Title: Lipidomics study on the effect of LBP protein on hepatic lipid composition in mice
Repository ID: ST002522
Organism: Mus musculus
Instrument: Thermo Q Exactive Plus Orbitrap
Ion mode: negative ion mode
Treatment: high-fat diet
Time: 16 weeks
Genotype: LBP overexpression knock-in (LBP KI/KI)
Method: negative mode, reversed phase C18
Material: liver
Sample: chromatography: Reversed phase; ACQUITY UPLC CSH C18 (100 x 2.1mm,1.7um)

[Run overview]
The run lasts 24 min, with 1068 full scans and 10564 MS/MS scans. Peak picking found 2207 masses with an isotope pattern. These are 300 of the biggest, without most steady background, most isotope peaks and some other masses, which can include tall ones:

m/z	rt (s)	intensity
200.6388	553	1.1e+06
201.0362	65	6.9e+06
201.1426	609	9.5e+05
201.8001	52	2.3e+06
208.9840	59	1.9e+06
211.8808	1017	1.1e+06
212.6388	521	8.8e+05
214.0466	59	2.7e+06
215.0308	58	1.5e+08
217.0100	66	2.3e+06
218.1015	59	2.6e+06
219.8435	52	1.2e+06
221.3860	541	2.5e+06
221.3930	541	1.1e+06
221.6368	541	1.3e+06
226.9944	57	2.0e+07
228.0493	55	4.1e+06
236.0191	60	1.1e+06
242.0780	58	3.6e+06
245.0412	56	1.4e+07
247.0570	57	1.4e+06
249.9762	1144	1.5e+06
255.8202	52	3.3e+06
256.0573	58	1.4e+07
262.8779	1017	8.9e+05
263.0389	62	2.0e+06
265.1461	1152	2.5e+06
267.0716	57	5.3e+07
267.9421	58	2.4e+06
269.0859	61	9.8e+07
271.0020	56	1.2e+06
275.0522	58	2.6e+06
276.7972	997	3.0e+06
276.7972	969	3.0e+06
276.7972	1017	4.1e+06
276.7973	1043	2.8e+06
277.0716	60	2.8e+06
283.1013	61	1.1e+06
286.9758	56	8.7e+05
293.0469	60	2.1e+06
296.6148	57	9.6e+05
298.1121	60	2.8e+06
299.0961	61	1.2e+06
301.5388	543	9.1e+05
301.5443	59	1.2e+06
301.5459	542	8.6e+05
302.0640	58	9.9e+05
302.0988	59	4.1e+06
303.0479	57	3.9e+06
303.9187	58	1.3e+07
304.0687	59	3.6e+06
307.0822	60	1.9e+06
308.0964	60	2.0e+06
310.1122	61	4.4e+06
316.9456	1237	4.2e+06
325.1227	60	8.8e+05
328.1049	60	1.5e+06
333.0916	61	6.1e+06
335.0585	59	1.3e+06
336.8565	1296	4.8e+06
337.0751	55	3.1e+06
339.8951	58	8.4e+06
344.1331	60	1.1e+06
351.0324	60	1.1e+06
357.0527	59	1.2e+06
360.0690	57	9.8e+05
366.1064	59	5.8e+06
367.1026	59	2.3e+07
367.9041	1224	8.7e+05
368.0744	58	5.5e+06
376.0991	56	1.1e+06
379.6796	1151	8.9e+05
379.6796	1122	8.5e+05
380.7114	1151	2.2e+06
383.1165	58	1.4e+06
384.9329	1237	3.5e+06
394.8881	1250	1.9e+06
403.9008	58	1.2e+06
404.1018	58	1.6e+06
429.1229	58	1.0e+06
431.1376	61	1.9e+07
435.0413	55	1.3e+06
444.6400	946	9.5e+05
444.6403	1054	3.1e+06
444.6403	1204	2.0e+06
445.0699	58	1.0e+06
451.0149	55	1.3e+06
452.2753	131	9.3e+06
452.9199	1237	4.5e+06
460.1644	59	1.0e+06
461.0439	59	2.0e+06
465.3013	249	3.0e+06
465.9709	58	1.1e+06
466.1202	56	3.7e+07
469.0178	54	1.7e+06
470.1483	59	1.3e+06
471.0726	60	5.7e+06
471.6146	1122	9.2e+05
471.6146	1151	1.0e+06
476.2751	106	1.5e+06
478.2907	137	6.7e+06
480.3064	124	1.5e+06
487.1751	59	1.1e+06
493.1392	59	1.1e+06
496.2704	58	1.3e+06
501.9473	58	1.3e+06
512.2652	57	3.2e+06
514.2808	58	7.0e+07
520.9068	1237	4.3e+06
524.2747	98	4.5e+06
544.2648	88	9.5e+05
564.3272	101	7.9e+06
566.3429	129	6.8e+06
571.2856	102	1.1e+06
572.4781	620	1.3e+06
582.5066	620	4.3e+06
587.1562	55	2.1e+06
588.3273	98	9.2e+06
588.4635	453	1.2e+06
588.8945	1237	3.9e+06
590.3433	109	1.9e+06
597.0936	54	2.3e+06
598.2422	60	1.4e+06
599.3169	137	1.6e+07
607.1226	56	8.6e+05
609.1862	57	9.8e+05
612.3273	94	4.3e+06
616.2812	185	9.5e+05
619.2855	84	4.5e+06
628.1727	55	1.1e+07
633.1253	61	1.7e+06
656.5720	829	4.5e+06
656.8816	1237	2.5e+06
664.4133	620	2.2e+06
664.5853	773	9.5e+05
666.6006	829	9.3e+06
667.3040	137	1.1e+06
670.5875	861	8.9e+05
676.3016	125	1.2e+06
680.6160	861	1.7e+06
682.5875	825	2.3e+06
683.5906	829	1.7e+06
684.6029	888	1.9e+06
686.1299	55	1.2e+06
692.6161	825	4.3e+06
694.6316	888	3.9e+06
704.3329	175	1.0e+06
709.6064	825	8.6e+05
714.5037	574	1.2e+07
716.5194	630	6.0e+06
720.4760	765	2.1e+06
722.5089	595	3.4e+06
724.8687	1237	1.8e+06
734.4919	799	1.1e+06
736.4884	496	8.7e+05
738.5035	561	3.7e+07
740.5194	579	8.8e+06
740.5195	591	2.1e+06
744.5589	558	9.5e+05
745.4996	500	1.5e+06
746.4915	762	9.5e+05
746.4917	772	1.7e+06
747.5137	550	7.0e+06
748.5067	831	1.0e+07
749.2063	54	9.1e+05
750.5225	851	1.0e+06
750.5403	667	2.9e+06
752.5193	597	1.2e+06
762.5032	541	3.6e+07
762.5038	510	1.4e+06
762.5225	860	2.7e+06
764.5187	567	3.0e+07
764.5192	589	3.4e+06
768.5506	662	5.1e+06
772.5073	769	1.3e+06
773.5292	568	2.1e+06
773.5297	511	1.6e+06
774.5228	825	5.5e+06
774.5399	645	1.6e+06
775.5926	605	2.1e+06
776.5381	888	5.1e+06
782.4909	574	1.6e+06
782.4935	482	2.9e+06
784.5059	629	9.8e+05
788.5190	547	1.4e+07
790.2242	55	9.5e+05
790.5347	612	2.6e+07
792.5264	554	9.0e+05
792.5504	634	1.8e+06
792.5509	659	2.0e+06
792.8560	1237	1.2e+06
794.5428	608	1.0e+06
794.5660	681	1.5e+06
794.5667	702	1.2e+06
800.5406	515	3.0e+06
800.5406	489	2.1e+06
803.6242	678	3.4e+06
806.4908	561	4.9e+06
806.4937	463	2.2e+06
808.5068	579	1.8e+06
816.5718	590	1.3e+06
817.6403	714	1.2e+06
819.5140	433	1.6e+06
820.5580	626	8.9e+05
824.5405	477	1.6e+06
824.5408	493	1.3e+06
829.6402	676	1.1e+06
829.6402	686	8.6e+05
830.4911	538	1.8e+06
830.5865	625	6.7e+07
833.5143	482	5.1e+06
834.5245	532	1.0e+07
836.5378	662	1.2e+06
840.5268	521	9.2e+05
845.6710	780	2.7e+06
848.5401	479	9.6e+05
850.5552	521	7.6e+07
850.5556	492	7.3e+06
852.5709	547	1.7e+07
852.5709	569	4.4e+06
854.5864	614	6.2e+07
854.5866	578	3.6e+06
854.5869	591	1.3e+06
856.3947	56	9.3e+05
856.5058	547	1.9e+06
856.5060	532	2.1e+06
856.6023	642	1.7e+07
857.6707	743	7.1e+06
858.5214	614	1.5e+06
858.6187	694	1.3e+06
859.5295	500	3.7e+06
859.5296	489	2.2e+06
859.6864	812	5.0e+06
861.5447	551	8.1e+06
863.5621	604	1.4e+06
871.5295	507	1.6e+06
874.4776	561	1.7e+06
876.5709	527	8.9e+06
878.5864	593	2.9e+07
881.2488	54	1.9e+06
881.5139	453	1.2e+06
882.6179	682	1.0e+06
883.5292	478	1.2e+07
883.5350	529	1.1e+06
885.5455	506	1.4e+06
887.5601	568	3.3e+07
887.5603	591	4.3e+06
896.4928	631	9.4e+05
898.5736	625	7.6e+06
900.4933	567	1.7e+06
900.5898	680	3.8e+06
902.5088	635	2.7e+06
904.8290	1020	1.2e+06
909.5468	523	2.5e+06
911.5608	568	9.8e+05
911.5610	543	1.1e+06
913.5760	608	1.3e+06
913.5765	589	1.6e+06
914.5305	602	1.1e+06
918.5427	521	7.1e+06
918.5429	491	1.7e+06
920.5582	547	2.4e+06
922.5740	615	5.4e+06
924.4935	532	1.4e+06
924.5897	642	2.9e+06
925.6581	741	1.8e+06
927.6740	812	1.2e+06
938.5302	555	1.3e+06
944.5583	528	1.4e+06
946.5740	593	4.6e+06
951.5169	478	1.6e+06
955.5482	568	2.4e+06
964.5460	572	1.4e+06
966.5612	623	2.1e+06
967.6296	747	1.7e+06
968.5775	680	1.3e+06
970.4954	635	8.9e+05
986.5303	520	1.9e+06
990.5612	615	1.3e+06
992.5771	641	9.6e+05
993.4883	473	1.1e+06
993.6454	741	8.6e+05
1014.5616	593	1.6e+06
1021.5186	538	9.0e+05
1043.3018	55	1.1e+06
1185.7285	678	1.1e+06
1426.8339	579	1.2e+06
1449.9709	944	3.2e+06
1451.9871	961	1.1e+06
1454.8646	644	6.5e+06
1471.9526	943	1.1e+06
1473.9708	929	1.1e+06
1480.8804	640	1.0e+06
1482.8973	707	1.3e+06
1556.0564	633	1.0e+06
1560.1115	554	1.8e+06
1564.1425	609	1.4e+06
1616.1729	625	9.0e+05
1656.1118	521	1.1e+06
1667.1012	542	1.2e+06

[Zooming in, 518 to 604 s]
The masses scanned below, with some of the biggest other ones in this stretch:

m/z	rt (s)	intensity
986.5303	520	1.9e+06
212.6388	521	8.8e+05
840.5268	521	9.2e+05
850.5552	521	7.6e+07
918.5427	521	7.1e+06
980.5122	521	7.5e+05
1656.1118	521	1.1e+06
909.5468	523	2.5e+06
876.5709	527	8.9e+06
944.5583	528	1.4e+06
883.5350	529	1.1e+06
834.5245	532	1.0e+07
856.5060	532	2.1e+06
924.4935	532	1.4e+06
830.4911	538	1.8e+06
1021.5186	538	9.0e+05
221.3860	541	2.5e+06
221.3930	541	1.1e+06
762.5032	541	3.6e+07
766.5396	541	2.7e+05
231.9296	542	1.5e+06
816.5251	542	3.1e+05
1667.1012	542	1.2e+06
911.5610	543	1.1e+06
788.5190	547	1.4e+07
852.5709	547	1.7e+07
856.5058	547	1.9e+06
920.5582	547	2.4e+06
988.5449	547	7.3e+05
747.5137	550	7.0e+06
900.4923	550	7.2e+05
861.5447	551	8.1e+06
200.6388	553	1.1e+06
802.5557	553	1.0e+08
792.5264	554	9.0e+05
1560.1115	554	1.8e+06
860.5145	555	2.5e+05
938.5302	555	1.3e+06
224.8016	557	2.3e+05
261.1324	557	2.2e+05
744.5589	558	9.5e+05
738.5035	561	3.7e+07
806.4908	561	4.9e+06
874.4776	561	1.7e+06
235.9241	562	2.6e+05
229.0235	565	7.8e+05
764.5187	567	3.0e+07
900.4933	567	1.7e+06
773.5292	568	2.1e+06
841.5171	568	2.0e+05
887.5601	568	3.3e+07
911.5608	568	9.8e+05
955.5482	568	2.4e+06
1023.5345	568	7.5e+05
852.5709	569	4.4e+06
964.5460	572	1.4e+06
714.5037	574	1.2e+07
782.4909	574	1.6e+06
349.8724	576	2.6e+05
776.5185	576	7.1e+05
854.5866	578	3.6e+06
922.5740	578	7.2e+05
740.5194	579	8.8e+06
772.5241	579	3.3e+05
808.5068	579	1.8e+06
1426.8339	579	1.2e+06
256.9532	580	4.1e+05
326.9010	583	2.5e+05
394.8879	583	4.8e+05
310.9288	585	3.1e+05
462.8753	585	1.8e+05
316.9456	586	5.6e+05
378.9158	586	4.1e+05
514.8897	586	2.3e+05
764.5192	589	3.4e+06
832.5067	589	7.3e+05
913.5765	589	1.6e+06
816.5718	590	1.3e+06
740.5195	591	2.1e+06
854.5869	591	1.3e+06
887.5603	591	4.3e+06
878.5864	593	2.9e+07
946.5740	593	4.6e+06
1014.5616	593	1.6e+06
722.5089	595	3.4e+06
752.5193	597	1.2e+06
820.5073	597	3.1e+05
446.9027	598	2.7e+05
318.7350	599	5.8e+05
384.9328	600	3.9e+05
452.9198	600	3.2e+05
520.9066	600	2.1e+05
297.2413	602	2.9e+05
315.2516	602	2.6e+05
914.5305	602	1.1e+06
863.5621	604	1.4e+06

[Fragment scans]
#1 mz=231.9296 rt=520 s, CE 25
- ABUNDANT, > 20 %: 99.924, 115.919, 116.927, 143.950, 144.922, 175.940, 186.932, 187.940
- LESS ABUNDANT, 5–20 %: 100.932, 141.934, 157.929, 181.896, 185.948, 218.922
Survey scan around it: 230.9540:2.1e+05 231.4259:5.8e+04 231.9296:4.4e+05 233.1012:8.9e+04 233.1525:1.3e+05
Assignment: Likely inorganic or metal-containing ion.

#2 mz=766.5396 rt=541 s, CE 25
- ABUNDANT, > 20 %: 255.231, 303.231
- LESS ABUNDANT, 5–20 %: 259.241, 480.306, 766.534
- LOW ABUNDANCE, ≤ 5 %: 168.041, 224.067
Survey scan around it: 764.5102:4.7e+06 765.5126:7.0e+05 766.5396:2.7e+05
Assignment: Ion formula probably C41H77NNaO10-. This ion alone may not settle the call.
Peaks: 255.231 C16H31O2-; 259.241 C19H31-; 303.231 C20H31O2-; 766.534 C41H77NNaO10- (precursor)

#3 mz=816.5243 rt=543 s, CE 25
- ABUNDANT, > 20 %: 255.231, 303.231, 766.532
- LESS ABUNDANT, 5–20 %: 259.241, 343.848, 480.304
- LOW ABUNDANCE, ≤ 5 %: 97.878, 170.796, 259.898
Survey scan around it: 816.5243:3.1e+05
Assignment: Likely the lipid PC 36:4 (C44H80NO8P, [M+Cl]-).
Peaks: 255.231 C16H31O2-; 259.241 C19H31-; 303.231 C20H31O2-

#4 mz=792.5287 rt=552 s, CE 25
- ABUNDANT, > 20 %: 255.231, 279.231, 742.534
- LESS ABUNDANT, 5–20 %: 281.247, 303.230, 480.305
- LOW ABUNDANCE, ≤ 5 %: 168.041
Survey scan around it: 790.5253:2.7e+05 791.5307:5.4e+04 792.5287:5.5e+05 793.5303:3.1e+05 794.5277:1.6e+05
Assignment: Tentatively the lipid PC 34:2 (C42H80NO8P, [M+Cl]-).
Peaks: 255.231 C16H31O2-; 279.231 C18H31O2-; 281.247 C18H33O2-; 303.230 C20H31O2-

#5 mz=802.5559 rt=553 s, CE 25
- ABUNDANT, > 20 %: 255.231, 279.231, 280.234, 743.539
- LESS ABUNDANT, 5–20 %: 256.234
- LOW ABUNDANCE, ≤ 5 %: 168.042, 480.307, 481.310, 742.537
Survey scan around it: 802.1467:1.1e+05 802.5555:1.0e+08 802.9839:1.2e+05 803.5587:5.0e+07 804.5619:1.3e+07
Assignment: Elutes with scan 4, and the two masses fit one molecule, C42H80NO8P, as [M+Cl]- there and [M+HCOO]- here. Fragments are those of a phosphatidylcholine. Mass fits PC 16:0_18:2, C42H80NO8P, as [M+HCOO]-. Double-bond positions are not determined.
Peaks: 255.231 C16H31O2-; 279.231 C18H31O2-; 743.539 C41H78NO8P-•

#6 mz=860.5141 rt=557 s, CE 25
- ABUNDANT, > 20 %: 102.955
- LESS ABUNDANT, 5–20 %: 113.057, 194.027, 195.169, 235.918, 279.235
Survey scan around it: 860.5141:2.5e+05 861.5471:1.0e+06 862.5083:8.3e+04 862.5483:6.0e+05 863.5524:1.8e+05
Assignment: Ion formula probably C43H81ClNNaO10P-. This ion alone may not settle the call.
Peaks: 113.057 C4H10NaO2-; 194.027 C3H9NNaO7-

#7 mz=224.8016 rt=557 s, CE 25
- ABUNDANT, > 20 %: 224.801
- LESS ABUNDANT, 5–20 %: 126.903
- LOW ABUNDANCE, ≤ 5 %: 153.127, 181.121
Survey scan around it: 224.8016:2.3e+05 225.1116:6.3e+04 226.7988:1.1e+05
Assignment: Likely inorganic or metal-containing ion. A better scan would help confirm this.

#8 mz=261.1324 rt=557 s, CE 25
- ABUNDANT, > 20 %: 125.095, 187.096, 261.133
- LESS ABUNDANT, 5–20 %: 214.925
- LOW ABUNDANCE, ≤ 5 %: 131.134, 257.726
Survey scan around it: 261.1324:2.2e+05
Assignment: Ion formula probably C12H21O6-.
Peaks: 125.095 C8H13O- (loss of C4H8O5); 187.096 C9H15O4- (loss of C3H6O2); 261.133 C12H21O6- (precursor)

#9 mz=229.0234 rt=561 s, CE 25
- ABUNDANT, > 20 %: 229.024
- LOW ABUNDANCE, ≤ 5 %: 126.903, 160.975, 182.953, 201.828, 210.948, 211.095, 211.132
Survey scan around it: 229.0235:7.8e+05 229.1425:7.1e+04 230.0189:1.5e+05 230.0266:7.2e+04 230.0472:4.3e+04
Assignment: Likely inorganic or metal-containing ion.

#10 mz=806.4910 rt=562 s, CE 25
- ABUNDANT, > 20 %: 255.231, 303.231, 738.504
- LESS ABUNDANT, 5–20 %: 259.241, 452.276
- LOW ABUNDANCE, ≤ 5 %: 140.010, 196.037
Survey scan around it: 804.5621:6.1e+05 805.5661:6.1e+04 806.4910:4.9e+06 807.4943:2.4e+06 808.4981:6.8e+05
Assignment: Likely the lipid PE 36:4 (C41H74NO8P, [M-H+HCOONa]-). This ion alone may not settle the call.
Peaks: 255.231 C16H31O2-; 259.241 C19H31-; 303.231 C20H31O2-; 738.504 C41H73NO8P- (loss of CHNaO2)

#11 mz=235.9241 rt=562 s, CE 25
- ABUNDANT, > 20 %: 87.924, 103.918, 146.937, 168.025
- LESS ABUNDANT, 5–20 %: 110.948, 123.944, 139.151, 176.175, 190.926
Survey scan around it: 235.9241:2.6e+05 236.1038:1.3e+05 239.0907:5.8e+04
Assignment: Likely inorganic or metal-containing ion.

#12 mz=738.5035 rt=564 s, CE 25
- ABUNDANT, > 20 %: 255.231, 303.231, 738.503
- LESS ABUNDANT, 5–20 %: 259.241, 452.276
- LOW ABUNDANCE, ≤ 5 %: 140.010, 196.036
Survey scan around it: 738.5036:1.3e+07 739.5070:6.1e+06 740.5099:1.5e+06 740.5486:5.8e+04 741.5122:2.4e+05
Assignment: Comes out with scan 10, and the two masses fit one molecule, C41H74NO8P, as [M-H+HCOONa]- there and [M-H]- here. Level 3: PE 16:0_20:4 | C41H74NO8P | [M-H]-.
Peaks: 255.231 C16H31O2-; 259.241 C19H31-; 303.231 C20H31O2-; 452.276 C21H43NO7P-; 738.503 C41H73NO8P- (precursor)

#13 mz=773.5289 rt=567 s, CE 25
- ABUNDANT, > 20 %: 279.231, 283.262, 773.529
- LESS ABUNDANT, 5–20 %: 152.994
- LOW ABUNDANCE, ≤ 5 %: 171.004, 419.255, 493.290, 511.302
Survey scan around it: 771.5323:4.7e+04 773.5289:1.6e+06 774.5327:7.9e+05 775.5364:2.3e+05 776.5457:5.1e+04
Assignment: PG 18:0_18:2, C42H79O10P, [M-H]-; phosphatidylglycerol (or its isomer BMP) by its class-specific fragments. Chain lengths come from the fragments; sn-positions and double-bond positions are open.
Peaks: 152.994 C3H6O5P-; 279.231 C18H31O2-; 283.262 C18H35O2-; 773.529 C42H78O10P- (precursor)

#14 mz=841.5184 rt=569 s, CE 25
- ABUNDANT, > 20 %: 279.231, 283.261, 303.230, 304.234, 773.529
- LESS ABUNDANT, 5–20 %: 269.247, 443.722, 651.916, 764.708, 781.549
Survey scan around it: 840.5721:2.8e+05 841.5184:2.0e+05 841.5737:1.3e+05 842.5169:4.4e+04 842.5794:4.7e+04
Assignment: Comes out with scan 13, and the two masses fit one molecule, C42H79O10P, as [M-H]- there and [M-H+HCOONa]- here. Going by this scan only: Ion C45H78O12P-, likely [M-H]- of C45H79O12P; structure open.
Peaks: 269.247 C17H33O2-; 279.231 C18H31O2-; 303.230 C20H31O2-

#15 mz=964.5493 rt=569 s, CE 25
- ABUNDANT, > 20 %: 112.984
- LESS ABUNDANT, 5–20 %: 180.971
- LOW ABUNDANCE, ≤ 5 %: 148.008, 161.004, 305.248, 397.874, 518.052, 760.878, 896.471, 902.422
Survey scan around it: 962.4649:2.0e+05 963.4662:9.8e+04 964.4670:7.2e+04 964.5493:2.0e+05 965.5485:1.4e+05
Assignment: Ion formula probably C49H82F3NO12P-. This ion alone may not settle the call.
Peaks: 180.971 CH4F2O6P-

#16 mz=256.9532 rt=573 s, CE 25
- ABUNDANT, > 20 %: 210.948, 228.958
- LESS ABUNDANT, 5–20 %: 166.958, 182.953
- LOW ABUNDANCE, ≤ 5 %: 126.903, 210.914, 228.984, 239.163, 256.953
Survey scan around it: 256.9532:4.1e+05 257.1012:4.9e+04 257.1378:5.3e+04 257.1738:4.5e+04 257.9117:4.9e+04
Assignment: Likely inorganic or metal-containing ion.

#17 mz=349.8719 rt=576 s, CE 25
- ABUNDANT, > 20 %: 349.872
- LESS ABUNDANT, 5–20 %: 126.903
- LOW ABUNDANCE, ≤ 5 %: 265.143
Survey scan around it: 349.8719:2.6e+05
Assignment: Likely inorganic or metal-containing ion. A better scan would help confirm this.

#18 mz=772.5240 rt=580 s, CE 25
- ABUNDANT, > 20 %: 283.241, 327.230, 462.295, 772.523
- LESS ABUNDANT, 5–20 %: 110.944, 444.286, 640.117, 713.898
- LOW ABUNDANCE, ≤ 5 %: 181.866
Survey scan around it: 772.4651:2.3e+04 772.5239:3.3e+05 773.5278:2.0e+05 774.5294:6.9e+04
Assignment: Tentatively the lipid PE O-40:8 (C45H76NO7P, [M-H]-).
Peaks: 283.241 C21H31-; 327.230 C22H31O2-; 444.286 C23H43NO5P-; 462.295 C23H45NO6P-; 772.523 C45H75NO7P- (precursor)

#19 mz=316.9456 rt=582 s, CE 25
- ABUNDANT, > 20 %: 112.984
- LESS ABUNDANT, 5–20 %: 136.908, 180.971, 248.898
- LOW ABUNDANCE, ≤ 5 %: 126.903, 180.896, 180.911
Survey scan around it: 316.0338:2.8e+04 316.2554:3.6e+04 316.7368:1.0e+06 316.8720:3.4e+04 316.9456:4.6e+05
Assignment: Likely inorganic or metal-containing ion. The spectrum may be mixed.

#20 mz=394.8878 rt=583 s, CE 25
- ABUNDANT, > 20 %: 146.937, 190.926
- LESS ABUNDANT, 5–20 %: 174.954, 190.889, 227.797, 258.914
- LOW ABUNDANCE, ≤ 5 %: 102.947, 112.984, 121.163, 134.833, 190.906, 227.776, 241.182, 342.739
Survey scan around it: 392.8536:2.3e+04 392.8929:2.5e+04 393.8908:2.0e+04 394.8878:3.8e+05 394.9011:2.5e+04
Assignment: Likely inorganic or metal-containing ion.

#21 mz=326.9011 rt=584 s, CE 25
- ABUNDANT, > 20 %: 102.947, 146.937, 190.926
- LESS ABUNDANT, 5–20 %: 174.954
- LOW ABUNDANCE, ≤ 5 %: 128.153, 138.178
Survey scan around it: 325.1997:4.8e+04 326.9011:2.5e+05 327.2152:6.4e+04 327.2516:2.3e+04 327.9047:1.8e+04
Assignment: Likely inorganic or metal-containing ion.

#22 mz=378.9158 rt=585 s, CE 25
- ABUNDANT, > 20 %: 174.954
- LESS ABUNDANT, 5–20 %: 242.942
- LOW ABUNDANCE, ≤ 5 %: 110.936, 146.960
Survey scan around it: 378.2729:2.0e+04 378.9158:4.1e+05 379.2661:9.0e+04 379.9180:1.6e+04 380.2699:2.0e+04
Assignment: Likely inorganic or metal-containing ion.

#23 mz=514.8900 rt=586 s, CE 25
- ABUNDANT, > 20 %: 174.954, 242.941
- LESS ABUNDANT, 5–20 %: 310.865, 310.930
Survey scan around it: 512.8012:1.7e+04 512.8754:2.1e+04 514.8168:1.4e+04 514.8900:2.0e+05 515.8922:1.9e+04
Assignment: Likely inorganic or metal-containing ion.

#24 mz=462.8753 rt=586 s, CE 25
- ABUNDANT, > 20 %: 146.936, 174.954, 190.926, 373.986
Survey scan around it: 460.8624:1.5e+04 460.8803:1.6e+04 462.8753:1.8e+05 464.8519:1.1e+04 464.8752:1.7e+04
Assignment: Likely inorganic or metal-containing ion. A better scan would help confirm this.

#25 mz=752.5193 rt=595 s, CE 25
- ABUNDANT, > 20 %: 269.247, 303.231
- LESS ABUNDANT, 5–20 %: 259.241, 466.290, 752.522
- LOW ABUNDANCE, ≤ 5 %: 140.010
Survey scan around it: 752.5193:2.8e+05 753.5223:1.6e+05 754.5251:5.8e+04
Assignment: Lipid: PE 17:0_20:4 (C42H76NO8P, [M-H]-).
Peaks: 259.241 C19H31-; 269.247 C17H33O2-; 303.231 C20H31O2-; 466.290 C22H45NO7P-; 752.522 C42H75NO8P- (precursor)

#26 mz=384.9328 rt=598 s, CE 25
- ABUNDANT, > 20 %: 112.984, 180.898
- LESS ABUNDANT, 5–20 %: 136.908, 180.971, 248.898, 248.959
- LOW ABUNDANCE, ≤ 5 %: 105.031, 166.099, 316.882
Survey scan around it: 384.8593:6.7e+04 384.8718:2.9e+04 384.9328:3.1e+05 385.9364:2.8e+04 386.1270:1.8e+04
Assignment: Likely inorganic or metal-containing ion.

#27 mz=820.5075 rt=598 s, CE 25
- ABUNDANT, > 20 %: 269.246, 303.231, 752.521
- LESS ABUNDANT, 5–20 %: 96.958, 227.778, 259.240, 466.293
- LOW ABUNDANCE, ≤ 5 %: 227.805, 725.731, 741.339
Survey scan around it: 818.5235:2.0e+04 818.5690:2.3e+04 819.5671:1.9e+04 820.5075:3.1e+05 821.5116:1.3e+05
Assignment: Comes out with scan 25, and together they fit one molecule, C42H76NO8P, as [M-H]- there and [M-H+HCOONa]- here. So this ion is probably C43H76NNaO10P-.
Peaks: 259.240 C19H31-; 269.246 C17H33O2-; 303.231 C20H31O2-

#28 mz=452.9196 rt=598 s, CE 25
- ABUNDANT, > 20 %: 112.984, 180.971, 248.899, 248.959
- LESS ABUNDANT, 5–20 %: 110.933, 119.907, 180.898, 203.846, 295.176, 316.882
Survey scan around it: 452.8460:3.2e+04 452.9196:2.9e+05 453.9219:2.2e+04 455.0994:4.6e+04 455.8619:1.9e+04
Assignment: Likely inorganic or metal-containing ion.

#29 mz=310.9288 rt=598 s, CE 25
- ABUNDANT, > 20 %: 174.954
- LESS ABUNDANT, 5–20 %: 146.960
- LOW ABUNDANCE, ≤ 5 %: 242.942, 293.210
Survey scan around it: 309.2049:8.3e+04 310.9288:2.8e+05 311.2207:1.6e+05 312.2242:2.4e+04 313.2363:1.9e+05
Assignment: Likely inorganic or metal-containing ion.

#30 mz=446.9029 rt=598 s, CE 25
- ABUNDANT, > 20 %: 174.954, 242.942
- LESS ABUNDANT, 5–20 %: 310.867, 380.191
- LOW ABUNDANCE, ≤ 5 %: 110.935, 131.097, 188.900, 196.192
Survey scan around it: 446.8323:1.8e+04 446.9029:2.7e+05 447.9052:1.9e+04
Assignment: Likely inorganic or metal-containing ion.

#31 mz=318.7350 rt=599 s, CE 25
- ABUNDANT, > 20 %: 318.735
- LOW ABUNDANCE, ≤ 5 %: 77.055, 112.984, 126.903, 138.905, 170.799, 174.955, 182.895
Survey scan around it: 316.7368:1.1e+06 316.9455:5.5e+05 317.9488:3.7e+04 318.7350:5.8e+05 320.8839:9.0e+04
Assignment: Likely inorganic or metal-containing ion.

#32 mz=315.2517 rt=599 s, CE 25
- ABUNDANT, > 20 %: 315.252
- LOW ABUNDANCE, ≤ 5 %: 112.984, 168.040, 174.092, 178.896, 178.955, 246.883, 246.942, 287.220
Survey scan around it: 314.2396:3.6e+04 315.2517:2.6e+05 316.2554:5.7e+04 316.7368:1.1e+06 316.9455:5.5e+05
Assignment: Ion formula probably C18H35O4-. A better scan would help confirm this.

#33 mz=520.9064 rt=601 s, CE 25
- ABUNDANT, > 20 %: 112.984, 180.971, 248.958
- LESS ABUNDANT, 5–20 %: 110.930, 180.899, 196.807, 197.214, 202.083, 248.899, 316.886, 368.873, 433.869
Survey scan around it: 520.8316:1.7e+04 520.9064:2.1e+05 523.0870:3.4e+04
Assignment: Likely inorganic or metal-containing ion.

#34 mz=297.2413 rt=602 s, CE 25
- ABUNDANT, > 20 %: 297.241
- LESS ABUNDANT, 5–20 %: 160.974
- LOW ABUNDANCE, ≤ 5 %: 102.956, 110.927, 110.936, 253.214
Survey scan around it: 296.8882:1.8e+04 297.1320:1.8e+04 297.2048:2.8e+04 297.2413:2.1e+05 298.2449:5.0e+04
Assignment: Ion formula probably C18H33O3-. A better scan would help confirm this.

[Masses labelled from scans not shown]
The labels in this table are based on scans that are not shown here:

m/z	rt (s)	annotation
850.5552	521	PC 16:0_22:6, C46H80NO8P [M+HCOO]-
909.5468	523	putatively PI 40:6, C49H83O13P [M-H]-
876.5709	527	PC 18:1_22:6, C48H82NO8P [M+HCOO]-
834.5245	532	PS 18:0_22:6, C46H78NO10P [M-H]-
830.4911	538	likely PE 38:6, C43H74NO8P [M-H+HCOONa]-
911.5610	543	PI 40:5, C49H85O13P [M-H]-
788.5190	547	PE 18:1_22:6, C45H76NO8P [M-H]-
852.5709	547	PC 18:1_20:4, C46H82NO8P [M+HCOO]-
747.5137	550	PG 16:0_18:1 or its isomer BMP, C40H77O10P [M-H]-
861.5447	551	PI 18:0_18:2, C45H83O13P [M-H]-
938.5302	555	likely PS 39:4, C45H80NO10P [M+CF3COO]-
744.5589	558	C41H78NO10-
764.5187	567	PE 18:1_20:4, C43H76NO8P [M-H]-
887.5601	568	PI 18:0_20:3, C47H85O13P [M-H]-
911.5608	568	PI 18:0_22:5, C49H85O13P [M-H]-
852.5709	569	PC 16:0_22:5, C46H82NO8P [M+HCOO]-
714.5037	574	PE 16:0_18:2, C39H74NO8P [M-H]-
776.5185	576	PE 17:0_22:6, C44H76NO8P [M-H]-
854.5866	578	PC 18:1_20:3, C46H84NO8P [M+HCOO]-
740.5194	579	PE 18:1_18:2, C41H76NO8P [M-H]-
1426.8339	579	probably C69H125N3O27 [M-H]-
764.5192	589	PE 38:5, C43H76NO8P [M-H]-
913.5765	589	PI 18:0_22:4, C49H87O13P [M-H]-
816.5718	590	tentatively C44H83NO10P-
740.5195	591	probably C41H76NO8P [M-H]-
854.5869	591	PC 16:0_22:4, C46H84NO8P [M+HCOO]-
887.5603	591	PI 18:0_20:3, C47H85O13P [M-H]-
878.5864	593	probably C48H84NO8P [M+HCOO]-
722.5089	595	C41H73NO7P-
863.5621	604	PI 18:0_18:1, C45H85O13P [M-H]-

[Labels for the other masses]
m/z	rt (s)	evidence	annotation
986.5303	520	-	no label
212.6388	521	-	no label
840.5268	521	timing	probably [M+Cl]- of the molecule that gives 850.5552 (PC 16:0_22:6)
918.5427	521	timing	probably [M+HCOO+HCOONa]- of the molecule that gives 850.5552 (PC 16:0_22:6)
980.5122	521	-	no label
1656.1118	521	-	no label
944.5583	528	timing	probably [M+HCOO+HCOONa]- of the molecule that gives 876.5709 (PC 18:1_22:6)
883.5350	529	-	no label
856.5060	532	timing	probably [M+Na-2H]- of the molecule that gives 834.5245 (PS 18:0_22:6)
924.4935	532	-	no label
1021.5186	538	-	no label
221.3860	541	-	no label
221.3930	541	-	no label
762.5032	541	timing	probably [M-H]- of the molecule that gives 830.4911 (likely PE 38:6)
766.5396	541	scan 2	tentatively C41H77NNaO10-
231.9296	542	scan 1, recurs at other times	probably an inorganic or metal-containing ion (perhaps background, or a peak's tail)
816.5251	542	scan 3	likely PC 36:4, C44H80NO8P [M+Cl]-
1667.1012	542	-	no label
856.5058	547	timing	probably [M-H+HCOONa]- of the molecule that gives 788.5190 (PE 18:1_22:6)
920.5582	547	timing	probably [M+HCOO+HCOONa]- of the molecule that gives 852.5709 (PC 18:1_20:4)
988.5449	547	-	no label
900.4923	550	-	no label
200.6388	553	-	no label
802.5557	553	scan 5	PC 16:0_18:2, C42H80NO8P [M+HCOO]-
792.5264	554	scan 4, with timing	probably [M+Cl]- of the molecule that gives 802.5557 (PC 16:0_18:2)
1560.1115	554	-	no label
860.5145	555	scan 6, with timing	tentatively C43H81ClNNaO10P-, though it may just be [M+Cl]- of the molecule that gives 938.5302 (likely PS 39:4)
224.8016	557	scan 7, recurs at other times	probably an inorganic or metal-containing ion (perhaps background, or a peak's tail)
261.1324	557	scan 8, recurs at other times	tentatively C12H21O6- (perhaps background, or a peak's tail)
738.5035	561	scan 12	PE 16:0_20:4, C41H74NO8P [M-H]-
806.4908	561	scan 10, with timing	probably [M-H+HCOONa]- of the molecule that gives 738.5035 (PE 16:0_20:4)
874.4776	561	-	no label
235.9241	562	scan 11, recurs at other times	probably an inorganic or metal-containing ion (perhaps background, or a peak's tail)
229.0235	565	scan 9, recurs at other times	probably an inorganic or metal-containing ion (perhaps background, or a peak's tail)
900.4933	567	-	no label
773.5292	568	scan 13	PG 18:0_18:2 or its isomer BMP, C42H79O10P [M-H]-
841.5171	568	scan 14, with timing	probably C45H79O12P [M-H]-, though it may just be [M-H+HCOONa]- of the molecule that gives 773.5292 (PG 18:0_18:2 or its isomer BMP)
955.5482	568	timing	probably [M-H+HCOONa]- of the molecule that gives 887.5601 (PI 18:0_20:3)
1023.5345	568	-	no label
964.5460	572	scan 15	tentatively C49H82F3NO12P-
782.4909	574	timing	probably [M-H+HCOONa]- of the molecule that gives 714.5037 (PE 16:0_18:2)
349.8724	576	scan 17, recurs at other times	probably an inorganic or metal-containing ion (perhaps background, or a peak's tail)
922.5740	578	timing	probably [M+HCOO+HCOONa]- of the molecule that gives 854.5866 (PC 18:1_20:3)
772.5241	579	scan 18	tentatively PE O-40:8, C45H76NO7P [M-H]-
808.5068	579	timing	probably [M-H+HCOONa]- of the molecule that gives 740.5194 (PE 18:1_18:2)
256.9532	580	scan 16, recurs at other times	probably an inorganic or metal-containing ion (perhaps background, or a peak's tail)
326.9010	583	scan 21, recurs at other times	probably an inorganic or metal-containing ion (perhaps background, or a peak's tail)
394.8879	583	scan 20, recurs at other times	probably an inorganic or metal-containing ion (perhaps background, or a peak's tail)
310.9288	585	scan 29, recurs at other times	probably an inorganic or metal-containing ion (perhaps background, or a peak's tail)
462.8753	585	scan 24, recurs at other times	probably an inorganic or metal-containing ion (perhaps background, or a peak's tail)
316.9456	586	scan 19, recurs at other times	probably an inorganic or metal-containing ion (perhaps background, or a peak's tail)
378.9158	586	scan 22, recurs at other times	probably an inorganic or metal-containing ion (perhaps background, or a peak's tail)
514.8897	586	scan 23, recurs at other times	probably an inorganic or metal-containing ion (perhaps background, or a peak's tail)
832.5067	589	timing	probably [M-H+HCOONa]- of the molecule that gives 764.5192 (PE 38:5)
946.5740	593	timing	probably [M+HCOO+HCOONa]- of the molecule that gives 878.5864 (C48H84NO8P)
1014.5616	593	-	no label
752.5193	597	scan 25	PE 17:0_20:4, C42H76NO8P [M-H]-
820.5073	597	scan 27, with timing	probably [M-H+HCOONa]- of the molecule that gives 752.5193 (PE 17:0_20:4)
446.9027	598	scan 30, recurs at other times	probably an inorganic or metal-containing ion (perhaps background, or a peak's tail)
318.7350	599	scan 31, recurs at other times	probably an inorganic or metal-containing ion (perhaps background, or a peak's tail)
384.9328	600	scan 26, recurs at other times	probably an inorganic or metal-containing ion (perhaps background, or a peak's tail)
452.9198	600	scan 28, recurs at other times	probably an inorganic or metal-containing ion (perhaps background, or a peak's tail)
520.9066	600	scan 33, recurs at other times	probably an inorganic or metal-containing ion (perhaps background, or a peak's tail)
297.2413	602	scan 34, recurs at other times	tentatively C18H33O3- (perhaps background, or a peak's tail)
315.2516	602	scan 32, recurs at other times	tentatively C18H35O4- (perhaps background, or a peak's tail)
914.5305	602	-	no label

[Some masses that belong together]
- At 521 s, 3 masses probably come from one molecule, PC 16:0_22:6 (C46H80NO8P): 850.5552 [M+HCOO]-, 840.5268 [M+Cl]- and 918.5427 [M+HCOO+HCOONa]-.
- At 527 s, 2 masses probably come from one molecule, PC 18:1_22:6 (C48H82NO8P): 876.5709 [M+HCOO]- and 944.5583 [M+HCOO+HCOONa]-.
- At 532 s, 2 masses probably come from one molecule, PS 18:0_22:6 (C46H78NO10P): 834.5245 [M-H]- and 856.5060 [M+Na-2H]-.
- At 538 s, 2 masses probably come from one molecule, likely PE 38:6 (C43H74NO8P): 830.4911 [M-H+HCOONa]- and 762.5032 [M-H]-.
- At 547 s, 2 masses probably come from one molecule, PC 18:1_20:4 (C46H82NO8P): 852.5709 [M+HCOO]- and 920.5582 [M+HCOO+HCOONa]-.
- At 547 s, 2 masses probably come from one molecule, PE 18:1_22:6 (C45H76NO8P): 788.5190 [M-H]- and 856.5058 [M-H+HCOONa]-.
- At 553 s, 2 masses probably come from one molecule, PC 16:0_18:2 (C42H80NO8P): 802.5557 [M+HCOO]- and 792.5264 [M+Cl]-.
- At 561 s, 2 masses probably come from one molecule, PE 16:0_20:4 (C41H74NO8P): 738.5035 [M-H]- and 806.4908 [M-H+HCOONa]-.
- At 568 s, 2 masses probably come from one molecule, PI 18:0_20:3 (C47H85O13P): 887.5601 [M-H]- and 955.5482 [M-H+HCOONa]-.
- At 574 s, 2 masses probably come from one molecule, PE 16:0_18:2 (C39H74NO8P): 714.5037 [M-H]- and 782.4909 [M-H+HCOONa]-.
- At 578 s, 2 masses probably come from one molecule, PC 18:1_20:3 (C46H84NO8P): 854.5866 [M+HCOO]- and 922.5740 [M+HCOO+HCOONa]-.
- At 579 s, 2 masses probably come from one molecule, PE 18:1_18:2 (C41H76NO8P): 740.5194 [M-H]- and 808.5068 [M-H+HCOONa]-.
- At 589 s, 2 masses probably come from one molecule, PE 38:5 (C43H76NO8P): 764.5192 [M-H]- and 832.5067 [M-H+HCOONa]-.
- At 593 s, 2 masses probably come from one molecule, C48H84NO8P: 878.5864 [M+HCOO]- and 946.5740 [M+HCOO+HCOONa]-.
- At 597 s, 2 masses probably come from one molecule, PE 17:0_20:4 (C42H76NO8P): 752.5193 [M-H]- and 820.5073 [M-H+HCOONa]-.